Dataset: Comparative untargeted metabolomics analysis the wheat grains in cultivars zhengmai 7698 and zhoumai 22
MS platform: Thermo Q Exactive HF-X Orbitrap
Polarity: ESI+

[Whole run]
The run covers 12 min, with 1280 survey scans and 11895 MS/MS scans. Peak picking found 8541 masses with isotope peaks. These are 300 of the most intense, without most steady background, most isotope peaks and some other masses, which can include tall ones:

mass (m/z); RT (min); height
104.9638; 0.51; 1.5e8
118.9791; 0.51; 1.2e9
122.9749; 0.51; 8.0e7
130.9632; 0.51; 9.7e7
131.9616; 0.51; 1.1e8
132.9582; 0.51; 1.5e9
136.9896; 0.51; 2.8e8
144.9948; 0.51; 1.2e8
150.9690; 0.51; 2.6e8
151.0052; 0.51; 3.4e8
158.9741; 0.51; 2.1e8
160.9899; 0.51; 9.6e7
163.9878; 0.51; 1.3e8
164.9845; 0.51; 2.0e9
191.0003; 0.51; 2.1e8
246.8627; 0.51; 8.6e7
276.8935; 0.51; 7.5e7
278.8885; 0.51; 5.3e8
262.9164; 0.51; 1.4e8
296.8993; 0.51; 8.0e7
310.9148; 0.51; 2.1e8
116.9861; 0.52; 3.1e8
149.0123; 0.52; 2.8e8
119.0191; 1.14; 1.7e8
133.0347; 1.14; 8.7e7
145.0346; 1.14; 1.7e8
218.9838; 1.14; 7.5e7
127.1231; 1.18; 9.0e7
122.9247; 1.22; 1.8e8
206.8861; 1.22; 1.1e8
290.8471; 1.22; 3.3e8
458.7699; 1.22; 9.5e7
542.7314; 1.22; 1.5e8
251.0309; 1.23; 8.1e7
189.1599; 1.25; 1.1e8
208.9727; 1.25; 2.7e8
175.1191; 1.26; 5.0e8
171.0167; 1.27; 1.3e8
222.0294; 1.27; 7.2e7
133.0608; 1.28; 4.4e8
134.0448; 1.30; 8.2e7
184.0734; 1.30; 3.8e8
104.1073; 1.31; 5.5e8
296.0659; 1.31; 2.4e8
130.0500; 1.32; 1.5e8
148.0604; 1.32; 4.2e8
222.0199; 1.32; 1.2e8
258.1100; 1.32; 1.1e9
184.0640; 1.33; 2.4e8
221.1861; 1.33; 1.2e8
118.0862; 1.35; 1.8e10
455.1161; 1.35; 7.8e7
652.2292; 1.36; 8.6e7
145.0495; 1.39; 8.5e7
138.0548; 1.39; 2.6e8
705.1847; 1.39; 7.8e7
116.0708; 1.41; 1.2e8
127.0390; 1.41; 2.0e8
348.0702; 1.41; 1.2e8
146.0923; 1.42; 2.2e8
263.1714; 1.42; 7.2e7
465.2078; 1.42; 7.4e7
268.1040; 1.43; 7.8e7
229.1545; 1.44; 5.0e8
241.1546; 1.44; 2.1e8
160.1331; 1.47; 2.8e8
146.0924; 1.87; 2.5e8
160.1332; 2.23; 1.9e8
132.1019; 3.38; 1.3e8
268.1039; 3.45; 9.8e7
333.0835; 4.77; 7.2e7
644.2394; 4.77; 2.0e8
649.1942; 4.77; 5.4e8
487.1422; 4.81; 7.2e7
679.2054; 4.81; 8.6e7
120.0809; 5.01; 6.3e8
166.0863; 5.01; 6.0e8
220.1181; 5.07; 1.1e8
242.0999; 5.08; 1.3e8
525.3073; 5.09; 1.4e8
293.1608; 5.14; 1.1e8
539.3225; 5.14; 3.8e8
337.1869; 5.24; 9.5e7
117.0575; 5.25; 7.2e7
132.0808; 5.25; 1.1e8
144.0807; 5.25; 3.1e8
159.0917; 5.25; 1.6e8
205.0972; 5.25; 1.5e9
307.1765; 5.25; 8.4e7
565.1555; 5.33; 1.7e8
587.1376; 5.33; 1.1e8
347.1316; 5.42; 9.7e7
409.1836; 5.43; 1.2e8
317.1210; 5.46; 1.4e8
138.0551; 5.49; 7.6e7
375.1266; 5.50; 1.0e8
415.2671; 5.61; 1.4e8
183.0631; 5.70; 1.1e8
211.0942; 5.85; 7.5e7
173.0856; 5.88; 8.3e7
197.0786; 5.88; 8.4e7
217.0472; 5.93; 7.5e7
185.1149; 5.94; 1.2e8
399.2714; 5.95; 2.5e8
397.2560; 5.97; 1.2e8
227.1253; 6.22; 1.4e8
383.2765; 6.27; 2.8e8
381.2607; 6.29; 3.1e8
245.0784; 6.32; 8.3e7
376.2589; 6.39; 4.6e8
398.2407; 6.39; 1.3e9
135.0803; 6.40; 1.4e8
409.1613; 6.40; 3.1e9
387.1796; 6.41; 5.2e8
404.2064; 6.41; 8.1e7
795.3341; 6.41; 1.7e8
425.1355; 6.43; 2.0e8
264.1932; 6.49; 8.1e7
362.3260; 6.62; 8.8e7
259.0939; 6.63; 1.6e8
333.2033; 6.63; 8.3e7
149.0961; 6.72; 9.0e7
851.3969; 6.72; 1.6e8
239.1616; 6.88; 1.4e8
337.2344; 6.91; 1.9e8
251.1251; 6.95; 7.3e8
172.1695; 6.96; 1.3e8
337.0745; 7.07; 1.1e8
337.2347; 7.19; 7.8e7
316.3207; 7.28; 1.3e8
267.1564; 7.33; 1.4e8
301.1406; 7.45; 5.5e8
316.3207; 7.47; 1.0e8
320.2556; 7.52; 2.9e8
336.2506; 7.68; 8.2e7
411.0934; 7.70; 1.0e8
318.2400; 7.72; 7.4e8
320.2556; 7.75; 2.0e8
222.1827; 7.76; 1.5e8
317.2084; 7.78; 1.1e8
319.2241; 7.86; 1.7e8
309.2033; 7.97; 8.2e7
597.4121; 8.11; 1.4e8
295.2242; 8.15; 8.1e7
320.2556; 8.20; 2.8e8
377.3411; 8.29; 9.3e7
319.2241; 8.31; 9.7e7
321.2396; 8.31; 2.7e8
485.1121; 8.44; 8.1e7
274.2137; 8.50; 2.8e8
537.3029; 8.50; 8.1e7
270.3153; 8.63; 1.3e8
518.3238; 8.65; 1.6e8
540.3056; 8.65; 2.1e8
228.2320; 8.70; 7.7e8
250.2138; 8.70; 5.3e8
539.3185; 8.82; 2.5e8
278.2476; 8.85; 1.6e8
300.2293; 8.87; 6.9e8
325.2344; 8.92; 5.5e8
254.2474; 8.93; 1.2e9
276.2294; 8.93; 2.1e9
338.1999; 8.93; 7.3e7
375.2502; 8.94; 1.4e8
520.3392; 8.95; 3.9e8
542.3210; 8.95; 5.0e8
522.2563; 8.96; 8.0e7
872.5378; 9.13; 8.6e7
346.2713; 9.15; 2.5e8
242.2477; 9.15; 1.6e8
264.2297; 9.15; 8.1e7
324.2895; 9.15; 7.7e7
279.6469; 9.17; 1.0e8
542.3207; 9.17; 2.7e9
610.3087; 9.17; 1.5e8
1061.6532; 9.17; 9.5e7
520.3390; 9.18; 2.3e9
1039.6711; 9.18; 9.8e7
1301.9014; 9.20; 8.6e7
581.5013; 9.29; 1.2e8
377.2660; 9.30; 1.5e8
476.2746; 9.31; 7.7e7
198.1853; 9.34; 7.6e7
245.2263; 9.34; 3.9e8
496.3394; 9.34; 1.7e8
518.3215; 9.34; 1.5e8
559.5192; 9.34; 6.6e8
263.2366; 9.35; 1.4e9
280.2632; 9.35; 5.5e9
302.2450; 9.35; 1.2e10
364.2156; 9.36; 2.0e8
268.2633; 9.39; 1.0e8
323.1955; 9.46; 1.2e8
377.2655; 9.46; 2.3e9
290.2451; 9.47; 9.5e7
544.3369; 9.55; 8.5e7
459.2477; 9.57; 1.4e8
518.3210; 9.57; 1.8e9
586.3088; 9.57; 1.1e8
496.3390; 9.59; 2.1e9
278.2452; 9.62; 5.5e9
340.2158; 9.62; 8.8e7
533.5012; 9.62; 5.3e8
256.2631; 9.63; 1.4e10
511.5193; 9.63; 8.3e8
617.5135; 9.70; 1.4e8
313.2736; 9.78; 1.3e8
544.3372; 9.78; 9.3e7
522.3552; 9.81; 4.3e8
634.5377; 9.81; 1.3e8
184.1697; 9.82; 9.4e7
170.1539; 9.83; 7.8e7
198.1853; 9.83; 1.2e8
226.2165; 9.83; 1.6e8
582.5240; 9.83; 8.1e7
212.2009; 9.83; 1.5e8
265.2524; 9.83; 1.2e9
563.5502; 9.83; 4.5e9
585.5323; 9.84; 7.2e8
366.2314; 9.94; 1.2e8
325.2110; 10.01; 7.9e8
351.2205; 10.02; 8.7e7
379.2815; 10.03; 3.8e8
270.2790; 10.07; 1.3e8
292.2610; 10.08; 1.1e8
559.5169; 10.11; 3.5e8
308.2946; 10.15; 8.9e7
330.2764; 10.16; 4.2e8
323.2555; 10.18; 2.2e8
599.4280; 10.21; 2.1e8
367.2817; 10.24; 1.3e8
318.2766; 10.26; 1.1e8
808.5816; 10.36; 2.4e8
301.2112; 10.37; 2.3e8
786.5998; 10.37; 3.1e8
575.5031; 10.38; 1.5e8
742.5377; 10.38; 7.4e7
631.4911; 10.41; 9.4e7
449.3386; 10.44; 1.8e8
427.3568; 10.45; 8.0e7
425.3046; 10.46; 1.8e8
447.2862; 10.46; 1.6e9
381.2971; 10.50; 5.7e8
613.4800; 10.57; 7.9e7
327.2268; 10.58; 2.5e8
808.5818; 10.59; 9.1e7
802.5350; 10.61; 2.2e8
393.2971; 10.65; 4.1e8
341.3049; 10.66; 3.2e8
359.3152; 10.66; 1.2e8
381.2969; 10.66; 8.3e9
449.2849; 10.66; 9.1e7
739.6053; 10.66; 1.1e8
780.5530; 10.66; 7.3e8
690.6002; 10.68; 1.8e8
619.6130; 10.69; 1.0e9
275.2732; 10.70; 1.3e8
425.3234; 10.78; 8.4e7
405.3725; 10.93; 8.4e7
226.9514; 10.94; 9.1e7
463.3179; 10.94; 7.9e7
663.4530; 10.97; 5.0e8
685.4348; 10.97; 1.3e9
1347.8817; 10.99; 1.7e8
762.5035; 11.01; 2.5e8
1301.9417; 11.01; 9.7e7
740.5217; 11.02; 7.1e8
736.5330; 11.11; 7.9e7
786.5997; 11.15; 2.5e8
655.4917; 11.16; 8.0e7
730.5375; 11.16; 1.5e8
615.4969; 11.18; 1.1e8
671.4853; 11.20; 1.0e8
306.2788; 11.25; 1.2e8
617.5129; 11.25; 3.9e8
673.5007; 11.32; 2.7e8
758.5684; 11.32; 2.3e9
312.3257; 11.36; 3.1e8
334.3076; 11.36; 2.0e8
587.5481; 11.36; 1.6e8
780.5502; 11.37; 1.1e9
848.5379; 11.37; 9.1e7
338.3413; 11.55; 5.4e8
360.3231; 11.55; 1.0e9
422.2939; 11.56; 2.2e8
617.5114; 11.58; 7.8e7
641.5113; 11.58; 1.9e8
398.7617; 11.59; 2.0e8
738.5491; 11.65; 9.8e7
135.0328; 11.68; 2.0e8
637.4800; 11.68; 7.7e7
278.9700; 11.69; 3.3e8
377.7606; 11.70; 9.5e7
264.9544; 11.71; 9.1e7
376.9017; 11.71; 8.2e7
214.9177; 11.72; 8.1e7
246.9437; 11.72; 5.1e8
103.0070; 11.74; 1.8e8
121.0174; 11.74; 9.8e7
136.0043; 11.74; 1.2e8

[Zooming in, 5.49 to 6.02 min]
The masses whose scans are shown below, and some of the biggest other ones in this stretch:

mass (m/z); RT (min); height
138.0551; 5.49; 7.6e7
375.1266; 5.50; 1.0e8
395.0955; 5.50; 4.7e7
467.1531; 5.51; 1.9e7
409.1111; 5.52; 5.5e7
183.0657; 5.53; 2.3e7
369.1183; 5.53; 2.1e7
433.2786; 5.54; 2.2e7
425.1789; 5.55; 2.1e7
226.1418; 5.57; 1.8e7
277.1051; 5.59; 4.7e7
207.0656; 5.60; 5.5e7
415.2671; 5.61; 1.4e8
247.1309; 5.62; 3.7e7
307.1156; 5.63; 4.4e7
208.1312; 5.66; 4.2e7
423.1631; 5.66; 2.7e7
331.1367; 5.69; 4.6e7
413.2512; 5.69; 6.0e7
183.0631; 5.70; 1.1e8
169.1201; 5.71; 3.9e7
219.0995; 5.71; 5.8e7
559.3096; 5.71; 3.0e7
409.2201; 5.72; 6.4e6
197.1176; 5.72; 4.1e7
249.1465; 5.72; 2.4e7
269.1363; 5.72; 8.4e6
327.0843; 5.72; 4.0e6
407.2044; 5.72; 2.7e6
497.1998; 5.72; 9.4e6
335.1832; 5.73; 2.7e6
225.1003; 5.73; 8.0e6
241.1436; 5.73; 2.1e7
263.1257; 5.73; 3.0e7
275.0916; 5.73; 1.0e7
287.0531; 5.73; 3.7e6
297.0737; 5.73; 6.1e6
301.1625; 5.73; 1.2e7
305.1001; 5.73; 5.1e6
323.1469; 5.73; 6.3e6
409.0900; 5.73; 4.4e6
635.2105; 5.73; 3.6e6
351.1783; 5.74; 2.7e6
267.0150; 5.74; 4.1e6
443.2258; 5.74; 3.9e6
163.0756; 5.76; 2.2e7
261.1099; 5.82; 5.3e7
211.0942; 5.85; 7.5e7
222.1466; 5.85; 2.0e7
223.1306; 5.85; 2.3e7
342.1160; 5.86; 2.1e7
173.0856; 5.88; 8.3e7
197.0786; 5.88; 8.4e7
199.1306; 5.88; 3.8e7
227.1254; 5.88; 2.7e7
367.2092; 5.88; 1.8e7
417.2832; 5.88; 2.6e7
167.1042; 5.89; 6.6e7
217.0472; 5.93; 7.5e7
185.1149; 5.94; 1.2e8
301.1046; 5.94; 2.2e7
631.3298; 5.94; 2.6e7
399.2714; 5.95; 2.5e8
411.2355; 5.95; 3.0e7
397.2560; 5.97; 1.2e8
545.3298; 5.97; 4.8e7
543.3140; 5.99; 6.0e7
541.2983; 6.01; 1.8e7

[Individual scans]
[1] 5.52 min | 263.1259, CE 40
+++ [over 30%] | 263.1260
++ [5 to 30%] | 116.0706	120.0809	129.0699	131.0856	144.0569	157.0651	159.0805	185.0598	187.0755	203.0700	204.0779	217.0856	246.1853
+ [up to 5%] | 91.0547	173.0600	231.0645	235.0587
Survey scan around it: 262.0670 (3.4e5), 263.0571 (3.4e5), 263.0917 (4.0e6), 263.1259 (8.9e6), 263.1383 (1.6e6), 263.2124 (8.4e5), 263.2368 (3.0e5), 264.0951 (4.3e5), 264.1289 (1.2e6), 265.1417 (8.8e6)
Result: Precursor loses C2H6O to 217.0856. Fragments with one fitting formula: 131.0856 C10H11+, 129.0699 C10H9+, 120.0809 C8H10N+, 116.0706 C5H10NO2+, 91.0547 C7H7+. Possible markers: 120.0809 (phenylalanine immonium), 91.0547 (benzyl or tropylium).

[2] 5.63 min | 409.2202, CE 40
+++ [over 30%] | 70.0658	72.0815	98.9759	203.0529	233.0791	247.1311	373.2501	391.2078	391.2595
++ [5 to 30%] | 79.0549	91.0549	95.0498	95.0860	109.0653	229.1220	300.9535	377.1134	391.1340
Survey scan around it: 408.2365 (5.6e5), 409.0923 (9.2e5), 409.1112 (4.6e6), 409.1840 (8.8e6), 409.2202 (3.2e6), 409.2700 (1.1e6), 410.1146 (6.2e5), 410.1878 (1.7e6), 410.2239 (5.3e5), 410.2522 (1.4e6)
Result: Fragments with one fitting formula: 109.0653 C7H9O+, 95.0860 C7H11+, 95.0498 C6H7O+, 91.0549 C7H7+, 79.0549 C6H7+, 72.0815 C4H10N+, 70.0658 C4H8N+. Possible markers: 91.0549 (benzyl or tropylium), 70.0658 (proline immonium). The spectrum may be mixed.

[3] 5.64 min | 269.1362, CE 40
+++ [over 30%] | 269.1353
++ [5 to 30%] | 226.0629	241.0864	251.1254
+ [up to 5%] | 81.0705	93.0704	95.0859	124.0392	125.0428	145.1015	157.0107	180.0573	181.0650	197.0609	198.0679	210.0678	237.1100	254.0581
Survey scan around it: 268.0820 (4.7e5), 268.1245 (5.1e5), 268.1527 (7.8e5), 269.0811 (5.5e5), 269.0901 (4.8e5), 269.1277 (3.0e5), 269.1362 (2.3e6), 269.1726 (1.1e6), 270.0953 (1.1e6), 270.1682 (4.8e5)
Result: Best ion formula, uncertain: C12H22NaO5+. This ion alone may not settle the call. The spectrum may be mixed.

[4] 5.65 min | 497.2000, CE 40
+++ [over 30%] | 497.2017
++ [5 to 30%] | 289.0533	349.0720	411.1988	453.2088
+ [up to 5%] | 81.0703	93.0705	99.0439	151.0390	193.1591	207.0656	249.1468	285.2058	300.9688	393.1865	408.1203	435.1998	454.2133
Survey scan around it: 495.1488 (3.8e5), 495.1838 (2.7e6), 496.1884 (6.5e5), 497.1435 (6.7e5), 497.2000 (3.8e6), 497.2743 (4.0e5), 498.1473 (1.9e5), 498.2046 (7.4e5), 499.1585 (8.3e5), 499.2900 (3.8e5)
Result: Likely formula C22H34O11 ([M+Na]+, ion C22H34NaO11+). Estimated probability 0.97.
Peak formulas, by exact mass:
- 81.0703 = C6H9+
- 93.0705 = C7H9+
- 99.0439 = C5H7O2+
- 151.0390 = C8H7O3+
- 193.1591 = C13H21O+
- 207.0656 = C11H11O4+
- 249.1468 = C13H22NaO3+
- 285.2058 = C16H29O4+
- 289.0533 = C9H14NaO9+
- 411.1988 = C19H32NaO8+
- 435.1998 = C21H32NaO8+
- 453.2088 = C21H34NaO9+
- 497.2017 = C22H34NaO11+ (precursor)

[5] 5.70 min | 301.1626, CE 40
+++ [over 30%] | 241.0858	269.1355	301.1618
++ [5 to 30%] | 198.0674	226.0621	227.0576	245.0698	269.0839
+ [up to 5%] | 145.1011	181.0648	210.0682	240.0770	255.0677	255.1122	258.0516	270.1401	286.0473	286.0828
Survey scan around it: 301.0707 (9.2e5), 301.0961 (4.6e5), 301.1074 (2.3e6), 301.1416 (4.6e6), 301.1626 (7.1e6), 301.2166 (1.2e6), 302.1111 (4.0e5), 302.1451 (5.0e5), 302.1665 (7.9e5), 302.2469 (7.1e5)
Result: Best ion formula, uncertain: C13H26NaO6+. This ion alone may not settle the call. Estimated probability 0.81. The spectrum may be mixed.
Peak formulas, by exact mass:
- 269.1355 = C12H22NaO5+
- 301.1618 = C13H26NaO6+ (precursor)

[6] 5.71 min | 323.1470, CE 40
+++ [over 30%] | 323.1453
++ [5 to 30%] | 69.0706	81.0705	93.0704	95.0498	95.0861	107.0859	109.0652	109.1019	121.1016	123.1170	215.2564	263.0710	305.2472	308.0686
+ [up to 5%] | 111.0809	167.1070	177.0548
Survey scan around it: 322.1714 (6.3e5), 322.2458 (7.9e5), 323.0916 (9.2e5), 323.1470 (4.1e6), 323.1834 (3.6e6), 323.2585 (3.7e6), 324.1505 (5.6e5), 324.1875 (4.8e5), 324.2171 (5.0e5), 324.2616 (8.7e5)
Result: Fragments with one fitting formula: 123.1170 C9H15+, 121.1016 C9H13+, 111.0809 C7H11O+, 109.1019 C8H13+, 109.0652 C7H9O+, 107.0859 C8H11+, 95.0861 C7H11+, 95.0498 C6H7O+, 93.0704 C7H9+, 81.0705 C6H9+, 69.0706 C5H9+. The spectrum may be mixed.

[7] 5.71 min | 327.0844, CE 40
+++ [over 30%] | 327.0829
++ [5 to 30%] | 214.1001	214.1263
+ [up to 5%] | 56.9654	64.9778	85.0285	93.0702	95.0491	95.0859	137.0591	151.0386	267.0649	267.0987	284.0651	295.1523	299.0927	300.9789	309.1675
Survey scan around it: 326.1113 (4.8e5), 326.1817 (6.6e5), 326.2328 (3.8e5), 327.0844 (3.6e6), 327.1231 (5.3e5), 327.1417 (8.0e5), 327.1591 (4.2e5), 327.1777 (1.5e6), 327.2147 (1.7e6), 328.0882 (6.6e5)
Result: Best ion formula, uncertain: C16H16NaO6+. Estimated probability 0.60. The spectrum may be mixed.
Peak formulas, by exact mass:
- 85.0285 = C4H5O2+
- 93.0702 = C7H9+
- 95.0491 = C6H7O+
- 95.0859 = C7H11+
- 137.0591 = C8H9O2+
- 151.0386 = C8H7O3+
- 214.1001 = C14H14O2+•
- 267.0649 = C16H11O4+
- 284.0651 = C14H13NaO5+•
- 327.0829 = C16H16NaO6+ (precursor)

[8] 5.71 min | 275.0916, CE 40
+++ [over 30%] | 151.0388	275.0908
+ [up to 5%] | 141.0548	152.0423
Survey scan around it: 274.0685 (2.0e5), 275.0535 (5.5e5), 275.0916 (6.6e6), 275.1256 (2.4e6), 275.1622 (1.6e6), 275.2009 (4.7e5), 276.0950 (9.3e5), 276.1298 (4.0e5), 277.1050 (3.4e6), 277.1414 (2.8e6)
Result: Ion formula C15H15O5+; adduct and structure open. Estimated probability 1.00.
Peak formulas, by exact mass:
- 151.0388 = C8H7O3+
- 275.0908 = C15H15O5+ (precursor)

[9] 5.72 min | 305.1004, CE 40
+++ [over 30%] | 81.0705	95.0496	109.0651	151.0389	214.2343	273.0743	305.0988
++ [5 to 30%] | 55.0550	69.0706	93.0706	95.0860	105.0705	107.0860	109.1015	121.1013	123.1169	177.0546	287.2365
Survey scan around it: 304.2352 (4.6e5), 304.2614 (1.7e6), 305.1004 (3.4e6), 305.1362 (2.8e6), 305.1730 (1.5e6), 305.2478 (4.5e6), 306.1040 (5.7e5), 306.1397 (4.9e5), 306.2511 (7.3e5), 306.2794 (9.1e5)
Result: Precursor loses CH4O to 273.0743. Fragments with one fitting formula: 123.1169 C9H15+, 121.1013 C9H13+, 109.1015 C8H13+, 109.0651 C7H9O+, 107.0860 C8H11+, 105.0705 C8H9+, 95.0860 C7H11+, 95.0496 C6H7O+, 93.0706 C7H9+, 81.0705 C6H9+, 69.0706 C5H9+, 55.0550 C4H7+. The spectrum may be mixed.

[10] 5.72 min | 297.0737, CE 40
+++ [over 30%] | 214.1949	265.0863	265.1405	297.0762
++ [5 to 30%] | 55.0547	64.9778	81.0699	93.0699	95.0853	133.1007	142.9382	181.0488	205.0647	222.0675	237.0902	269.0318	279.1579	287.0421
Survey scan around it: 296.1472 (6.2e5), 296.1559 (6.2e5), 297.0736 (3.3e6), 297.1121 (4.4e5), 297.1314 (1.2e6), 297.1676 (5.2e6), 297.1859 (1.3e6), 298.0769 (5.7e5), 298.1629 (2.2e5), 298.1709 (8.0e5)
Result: Best ion formula, uncertain: C15H14NaO5+. A better scan would help confirm this. The spectrum may be mixed.

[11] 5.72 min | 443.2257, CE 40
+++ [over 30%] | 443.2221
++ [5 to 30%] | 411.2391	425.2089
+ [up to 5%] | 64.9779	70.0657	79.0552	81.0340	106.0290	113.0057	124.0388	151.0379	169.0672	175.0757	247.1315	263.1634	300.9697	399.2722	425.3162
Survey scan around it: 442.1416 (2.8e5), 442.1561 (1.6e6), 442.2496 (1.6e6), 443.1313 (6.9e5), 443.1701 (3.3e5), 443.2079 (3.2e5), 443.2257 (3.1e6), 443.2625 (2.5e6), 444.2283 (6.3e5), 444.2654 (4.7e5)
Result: Fragments with one fitting formula: 81.0340 C5H5O+, 79.0552 C6H7+, 70.0657 C4H8N+. Possible markers: 70.0657 (proline immonium). The spectrum may be mixed.

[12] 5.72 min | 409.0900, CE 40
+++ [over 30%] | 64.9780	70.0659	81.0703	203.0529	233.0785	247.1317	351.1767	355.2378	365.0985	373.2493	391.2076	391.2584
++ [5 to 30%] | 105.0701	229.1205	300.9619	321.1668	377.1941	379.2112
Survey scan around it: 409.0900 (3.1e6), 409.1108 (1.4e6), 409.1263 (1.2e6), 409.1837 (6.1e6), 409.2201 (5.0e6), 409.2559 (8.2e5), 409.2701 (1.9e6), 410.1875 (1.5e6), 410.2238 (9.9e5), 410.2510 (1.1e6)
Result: Fragments with one fitting formula: 105.0701 C8H9+, 81.0703 C6H9+, 70.0659 C4H8N+. Possible markers: 70.0659 (proline immonium). The spectrum may be mixed.

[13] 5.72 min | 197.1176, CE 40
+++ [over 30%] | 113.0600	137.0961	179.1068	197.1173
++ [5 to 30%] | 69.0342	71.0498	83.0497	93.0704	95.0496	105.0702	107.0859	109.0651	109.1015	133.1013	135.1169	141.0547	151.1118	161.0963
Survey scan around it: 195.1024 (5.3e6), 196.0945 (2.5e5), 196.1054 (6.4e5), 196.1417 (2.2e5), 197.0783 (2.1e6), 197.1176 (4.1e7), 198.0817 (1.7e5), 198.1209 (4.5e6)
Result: Ion formula C11H17O3+; adduct and structure open. Estimated probability 1.00.
Peak formulas, by exact mass:
- 69.0342 = C4H5O+
- 71.0498 = C4H7O+
- 83.0497 = C5H7O+
- 93.0704 = C7H9+
- 95.0496 = C6H7O+
- 105.0702 = C8H9+
- 107.0859 = C8H11+
- 109.0651 = C7H9O+
- 109.1015 = C8H13+
- 113.0600 = C6H9O2+
- 133.1013 = C10H13+
- 135.1169 = C10H15+
- 137.0961 = C9H13O+
- 141.0547 = C7H9O3+
- 151.1118 = C10H15O+
- 161.0963 = C11H13O+
- 179.1068 = C11H15O2+
- 197.1173 = C11H17O3+ (precursor)

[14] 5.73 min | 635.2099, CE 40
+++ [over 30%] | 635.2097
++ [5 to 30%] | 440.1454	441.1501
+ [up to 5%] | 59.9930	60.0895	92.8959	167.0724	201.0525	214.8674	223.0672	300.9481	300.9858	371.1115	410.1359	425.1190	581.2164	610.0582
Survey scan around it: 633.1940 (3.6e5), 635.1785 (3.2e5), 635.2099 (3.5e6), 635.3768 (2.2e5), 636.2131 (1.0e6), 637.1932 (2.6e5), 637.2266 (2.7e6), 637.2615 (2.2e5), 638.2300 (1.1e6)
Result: Best ion formula, uncertain: C32H36NaO12+. A better scan would help confirm this. Estimated probability 0.77.
Peak formulas, by exact mass:
- 201.0525 = C10H10NaO3+
- 371.1115 = C18H20NaO7+
- 440.1454 = C22H25NaO8+•
- 635.2097 = C32H36NaO12+ (precursor)

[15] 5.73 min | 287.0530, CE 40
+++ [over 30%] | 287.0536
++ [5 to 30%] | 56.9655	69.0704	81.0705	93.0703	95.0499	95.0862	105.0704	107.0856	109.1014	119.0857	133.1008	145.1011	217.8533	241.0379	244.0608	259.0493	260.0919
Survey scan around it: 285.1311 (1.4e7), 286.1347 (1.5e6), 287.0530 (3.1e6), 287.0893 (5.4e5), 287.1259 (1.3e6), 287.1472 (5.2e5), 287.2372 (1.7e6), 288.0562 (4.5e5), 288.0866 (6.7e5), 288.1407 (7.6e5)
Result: Best ion formula, uncertain: C13H12NaO6+. This ion alone may not settle the call. The spectrum may be mixed.

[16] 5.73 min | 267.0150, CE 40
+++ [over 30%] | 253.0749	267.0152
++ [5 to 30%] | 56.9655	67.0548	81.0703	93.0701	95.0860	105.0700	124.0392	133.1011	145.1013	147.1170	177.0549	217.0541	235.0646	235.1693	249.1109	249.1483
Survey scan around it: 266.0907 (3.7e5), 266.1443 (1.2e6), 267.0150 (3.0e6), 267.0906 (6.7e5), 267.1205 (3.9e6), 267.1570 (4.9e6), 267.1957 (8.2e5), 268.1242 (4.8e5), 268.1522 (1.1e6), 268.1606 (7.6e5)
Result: Not annotated. The spectrum may be mixed.

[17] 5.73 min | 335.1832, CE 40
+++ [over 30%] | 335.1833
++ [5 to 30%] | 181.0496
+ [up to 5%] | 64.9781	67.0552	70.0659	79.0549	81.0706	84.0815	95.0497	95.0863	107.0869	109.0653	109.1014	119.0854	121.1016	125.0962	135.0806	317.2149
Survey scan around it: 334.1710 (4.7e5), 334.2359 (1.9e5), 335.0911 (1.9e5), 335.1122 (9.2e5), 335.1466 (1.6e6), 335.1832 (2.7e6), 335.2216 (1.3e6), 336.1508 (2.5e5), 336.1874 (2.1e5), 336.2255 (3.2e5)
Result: Fragments with one fitting formula: 121.1016 C9H13+, 119.0854 C9H11+, 109.1014 C8H13+, 109.0653 C7H9O+, 95.0863 C7H11+, 95.0497 C6H7O+, 84.0815 C5H10N+, 81.0706 C6H9+, 79.0549 C6H7+, 70.0659 C4H8N+, 67.0552 C5H7+. Possible markers: 70.0659 (proline immonium). The spectrum may be mixed.

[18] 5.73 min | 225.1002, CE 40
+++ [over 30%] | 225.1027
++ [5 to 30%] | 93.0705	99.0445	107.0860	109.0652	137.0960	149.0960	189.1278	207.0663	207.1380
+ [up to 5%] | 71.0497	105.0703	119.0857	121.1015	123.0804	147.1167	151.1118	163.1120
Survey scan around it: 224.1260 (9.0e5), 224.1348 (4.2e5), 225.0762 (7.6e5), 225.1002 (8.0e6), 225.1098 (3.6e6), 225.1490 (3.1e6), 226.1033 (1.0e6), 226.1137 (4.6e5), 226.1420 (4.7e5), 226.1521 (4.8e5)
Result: Fragments with one fitting formula: 121.1015 C9H13+, 119.0857 C9H11+, 109.0652 C7H9O+, 107.0860 C8H11+, 105.0703 C8H9+, 93.0705 C7H9+, 71.0497 C4H7O+.

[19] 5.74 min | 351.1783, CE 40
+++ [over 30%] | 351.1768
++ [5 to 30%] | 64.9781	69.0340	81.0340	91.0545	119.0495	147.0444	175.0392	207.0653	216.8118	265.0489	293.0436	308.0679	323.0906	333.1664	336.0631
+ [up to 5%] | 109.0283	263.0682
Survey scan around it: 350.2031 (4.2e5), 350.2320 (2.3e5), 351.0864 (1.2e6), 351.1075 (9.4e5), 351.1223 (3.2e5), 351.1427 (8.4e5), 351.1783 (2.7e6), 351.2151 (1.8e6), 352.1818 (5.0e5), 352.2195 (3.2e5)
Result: Fragments with one fitting formula: 91.0545 C7H7+, 81.0340 C5H5O+, 69.0340 C4H5O+. Possible markers: 91.0545 (benzyl or tropylium). The spectrum may be mixed.

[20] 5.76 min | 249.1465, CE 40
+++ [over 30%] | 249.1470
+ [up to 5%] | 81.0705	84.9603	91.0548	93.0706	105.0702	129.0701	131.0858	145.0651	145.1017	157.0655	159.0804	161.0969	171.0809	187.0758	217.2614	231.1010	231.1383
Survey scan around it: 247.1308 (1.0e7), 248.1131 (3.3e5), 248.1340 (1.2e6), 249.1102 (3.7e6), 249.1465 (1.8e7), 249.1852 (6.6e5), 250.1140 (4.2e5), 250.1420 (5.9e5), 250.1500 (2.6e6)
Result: Ion formula C13H22NaO3+; adduct and structure open. This ion alone may not settle the call.

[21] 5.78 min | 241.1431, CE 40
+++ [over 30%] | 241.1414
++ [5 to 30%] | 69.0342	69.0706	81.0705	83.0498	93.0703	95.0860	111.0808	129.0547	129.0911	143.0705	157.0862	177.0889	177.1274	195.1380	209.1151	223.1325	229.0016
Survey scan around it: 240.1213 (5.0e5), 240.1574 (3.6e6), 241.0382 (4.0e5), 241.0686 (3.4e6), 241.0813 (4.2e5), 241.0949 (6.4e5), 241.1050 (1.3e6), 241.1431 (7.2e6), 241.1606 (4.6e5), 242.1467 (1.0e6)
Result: Precursor loses H2O to 223.1325, CH2O2 to 195.1380, CH2O2 + H2O to 177.1274, C6H10O4 to 95.0860. Fragments with one fitting formula: 143.0705 C7H11O3+, 111.0808 C7H11O+, 95.0860 C7H11+, 93.0703 C7H9+, 83.0498 C5H7O+, 81.0705 C6H9+, 69.0706 C5H9+, 69.0342 C4H5O+.

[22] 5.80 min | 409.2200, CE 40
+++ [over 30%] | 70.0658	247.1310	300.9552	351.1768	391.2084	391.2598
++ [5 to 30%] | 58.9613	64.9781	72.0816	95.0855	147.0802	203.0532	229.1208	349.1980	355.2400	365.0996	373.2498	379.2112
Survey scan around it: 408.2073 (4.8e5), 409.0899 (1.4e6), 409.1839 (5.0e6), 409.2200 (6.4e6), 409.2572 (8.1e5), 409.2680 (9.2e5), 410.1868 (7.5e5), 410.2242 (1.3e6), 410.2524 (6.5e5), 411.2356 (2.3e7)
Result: Fragments with one fitting formula: 95.0855 C7H11+, 72.0816 C4H10N+, 70.0658 C4H8N+. Possible markers: 70.0658 (proline immonium). The spectrum may be mixed.

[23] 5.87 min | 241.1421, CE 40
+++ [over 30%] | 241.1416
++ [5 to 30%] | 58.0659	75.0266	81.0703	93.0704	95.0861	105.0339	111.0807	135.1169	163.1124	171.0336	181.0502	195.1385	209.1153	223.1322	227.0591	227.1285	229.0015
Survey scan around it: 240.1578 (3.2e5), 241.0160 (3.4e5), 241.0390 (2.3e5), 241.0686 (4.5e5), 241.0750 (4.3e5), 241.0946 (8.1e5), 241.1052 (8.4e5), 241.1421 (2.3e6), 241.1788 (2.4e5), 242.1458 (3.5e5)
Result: Precursor loses CH4O to 209.1153. Fragments with one fitting formula: 163.1124 C11H15O+, 135.1169 C10H15+, 111.0807 C7H11O+, 95.0861 C7H11+, 93.0704 C7H9+, 81.0703 C6H9+, 58.0659 C3H8N+. The spectrum may be mixed.

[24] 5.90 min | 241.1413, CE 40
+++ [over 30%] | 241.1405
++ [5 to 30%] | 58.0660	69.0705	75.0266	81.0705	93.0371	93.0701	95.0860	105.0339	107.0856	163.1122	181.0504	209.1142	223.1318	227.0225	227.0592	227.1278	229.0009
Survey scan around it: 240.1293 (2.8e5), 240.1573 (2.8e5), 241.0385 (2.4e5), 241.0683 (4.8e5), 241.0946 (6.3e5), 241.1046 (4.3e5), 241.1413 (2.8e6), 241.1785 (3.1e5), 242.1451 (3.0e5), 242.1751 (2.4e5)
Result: Precursor loses H2O to 223.1318. Fragments with one fitting formula: 69.0705 C5H9+, 58.0660 C3H8N+.

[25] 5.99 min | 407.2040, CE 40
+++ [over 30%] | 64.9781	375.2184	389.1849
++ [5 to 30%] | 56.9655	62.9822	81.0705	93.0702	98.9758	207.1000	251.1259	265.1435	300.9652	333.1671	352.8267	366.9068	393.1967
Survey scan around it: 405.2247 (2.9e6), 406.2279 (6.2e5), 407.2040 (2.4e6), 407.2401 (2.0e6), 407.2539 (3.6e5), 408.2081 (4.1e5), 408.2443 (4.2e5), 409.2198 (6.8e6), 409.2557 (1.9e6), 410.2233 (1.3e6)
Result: Fragments with one fitting formula: 93.0702 C7H9+, 81.0705 C6H9+.

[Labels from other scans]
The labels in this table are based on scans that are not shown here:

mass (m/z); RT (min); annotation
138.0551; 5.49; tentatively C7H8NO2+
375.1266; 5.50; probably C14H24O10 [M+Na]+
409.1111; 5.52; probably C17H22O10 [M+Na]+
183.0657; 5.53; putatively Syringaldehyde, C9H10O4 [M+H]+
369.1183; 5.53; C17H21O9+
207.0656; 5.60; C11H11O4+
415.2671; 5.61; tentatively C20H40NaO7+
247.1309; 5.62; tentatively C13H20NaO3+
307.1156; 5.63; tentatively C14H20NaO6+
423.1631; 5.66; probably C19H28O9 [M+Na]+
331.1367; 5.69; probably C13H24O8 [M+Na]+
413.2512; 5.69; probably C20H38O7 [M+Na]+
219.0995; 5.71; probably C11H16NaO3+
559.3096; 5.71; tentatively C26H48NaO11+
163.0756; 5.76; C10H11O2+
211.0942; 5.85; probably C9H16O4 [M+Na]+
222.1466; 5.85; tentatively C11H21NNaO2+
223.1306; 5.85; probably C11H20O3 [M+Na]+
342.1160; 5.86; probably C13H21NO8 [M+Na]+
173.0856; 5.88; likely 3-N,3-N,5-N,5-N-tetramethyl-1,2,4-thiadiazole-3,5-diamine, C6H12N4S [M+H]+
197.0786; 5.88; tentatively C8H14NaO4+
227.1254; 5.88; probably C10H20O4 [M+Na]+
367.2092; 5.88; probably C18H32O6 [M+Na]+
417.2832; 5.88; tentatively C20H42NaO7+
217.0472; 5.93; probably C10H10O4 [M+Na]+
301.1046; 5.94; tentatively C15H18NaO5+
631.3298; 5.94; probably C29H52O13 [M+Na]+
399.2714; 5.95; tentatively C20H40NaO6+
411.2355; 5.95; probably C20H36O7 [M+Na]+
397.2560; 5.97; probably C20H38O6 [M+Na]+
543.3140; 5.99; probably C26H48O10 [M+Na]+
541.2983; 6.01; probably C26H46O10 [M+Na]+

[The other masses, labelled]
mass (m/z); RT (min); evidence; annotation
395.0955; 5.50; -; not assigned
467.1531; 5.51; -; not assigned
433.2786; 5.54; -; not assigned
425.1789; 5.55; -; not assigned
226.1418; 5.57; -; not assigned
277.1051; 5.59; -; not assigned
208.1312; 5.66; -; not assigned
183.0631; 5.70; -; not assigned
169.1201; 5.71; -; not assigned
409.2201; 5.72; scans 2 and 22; not assigned
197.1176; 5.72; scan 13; C11H17O3+
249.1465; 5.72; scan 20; probably C13H22NaO3+
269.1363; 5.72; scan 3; tentatively C12H22NaO5+ (the spectrum may be mixed)
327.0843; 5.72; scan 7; tentatively C16H16NaO6+ (the spectrum may be mixed)
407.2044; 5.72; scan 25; not assigned
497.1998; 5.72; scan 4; probably C22H34O11 [M+Na]+
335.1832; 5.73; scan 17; not assigned
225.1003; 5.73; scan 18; not assigned
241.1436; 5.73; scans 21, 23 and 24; not assigned
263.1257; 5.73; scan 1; not assigned
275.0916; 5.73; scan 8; C15H15O5+
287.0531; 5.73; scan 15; tentatively C13H12NaO6+ (the spectrum may be mixed)
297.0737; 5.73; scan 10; tentatively C15H14NaO5+ (the spectrum may be mixed)
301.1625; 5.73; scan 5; tentatively C13H26NaO6+ (the spectrum may be mixed)
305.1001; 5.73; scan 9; not assigned
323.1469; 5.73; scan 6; not assigned
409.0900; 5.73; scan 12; not assigned
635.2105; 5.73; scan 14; tentatively C32H36NaO12+
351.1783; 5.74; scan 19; not assigned
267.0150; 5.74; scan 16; not assigned
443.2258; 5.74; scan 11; not assigned
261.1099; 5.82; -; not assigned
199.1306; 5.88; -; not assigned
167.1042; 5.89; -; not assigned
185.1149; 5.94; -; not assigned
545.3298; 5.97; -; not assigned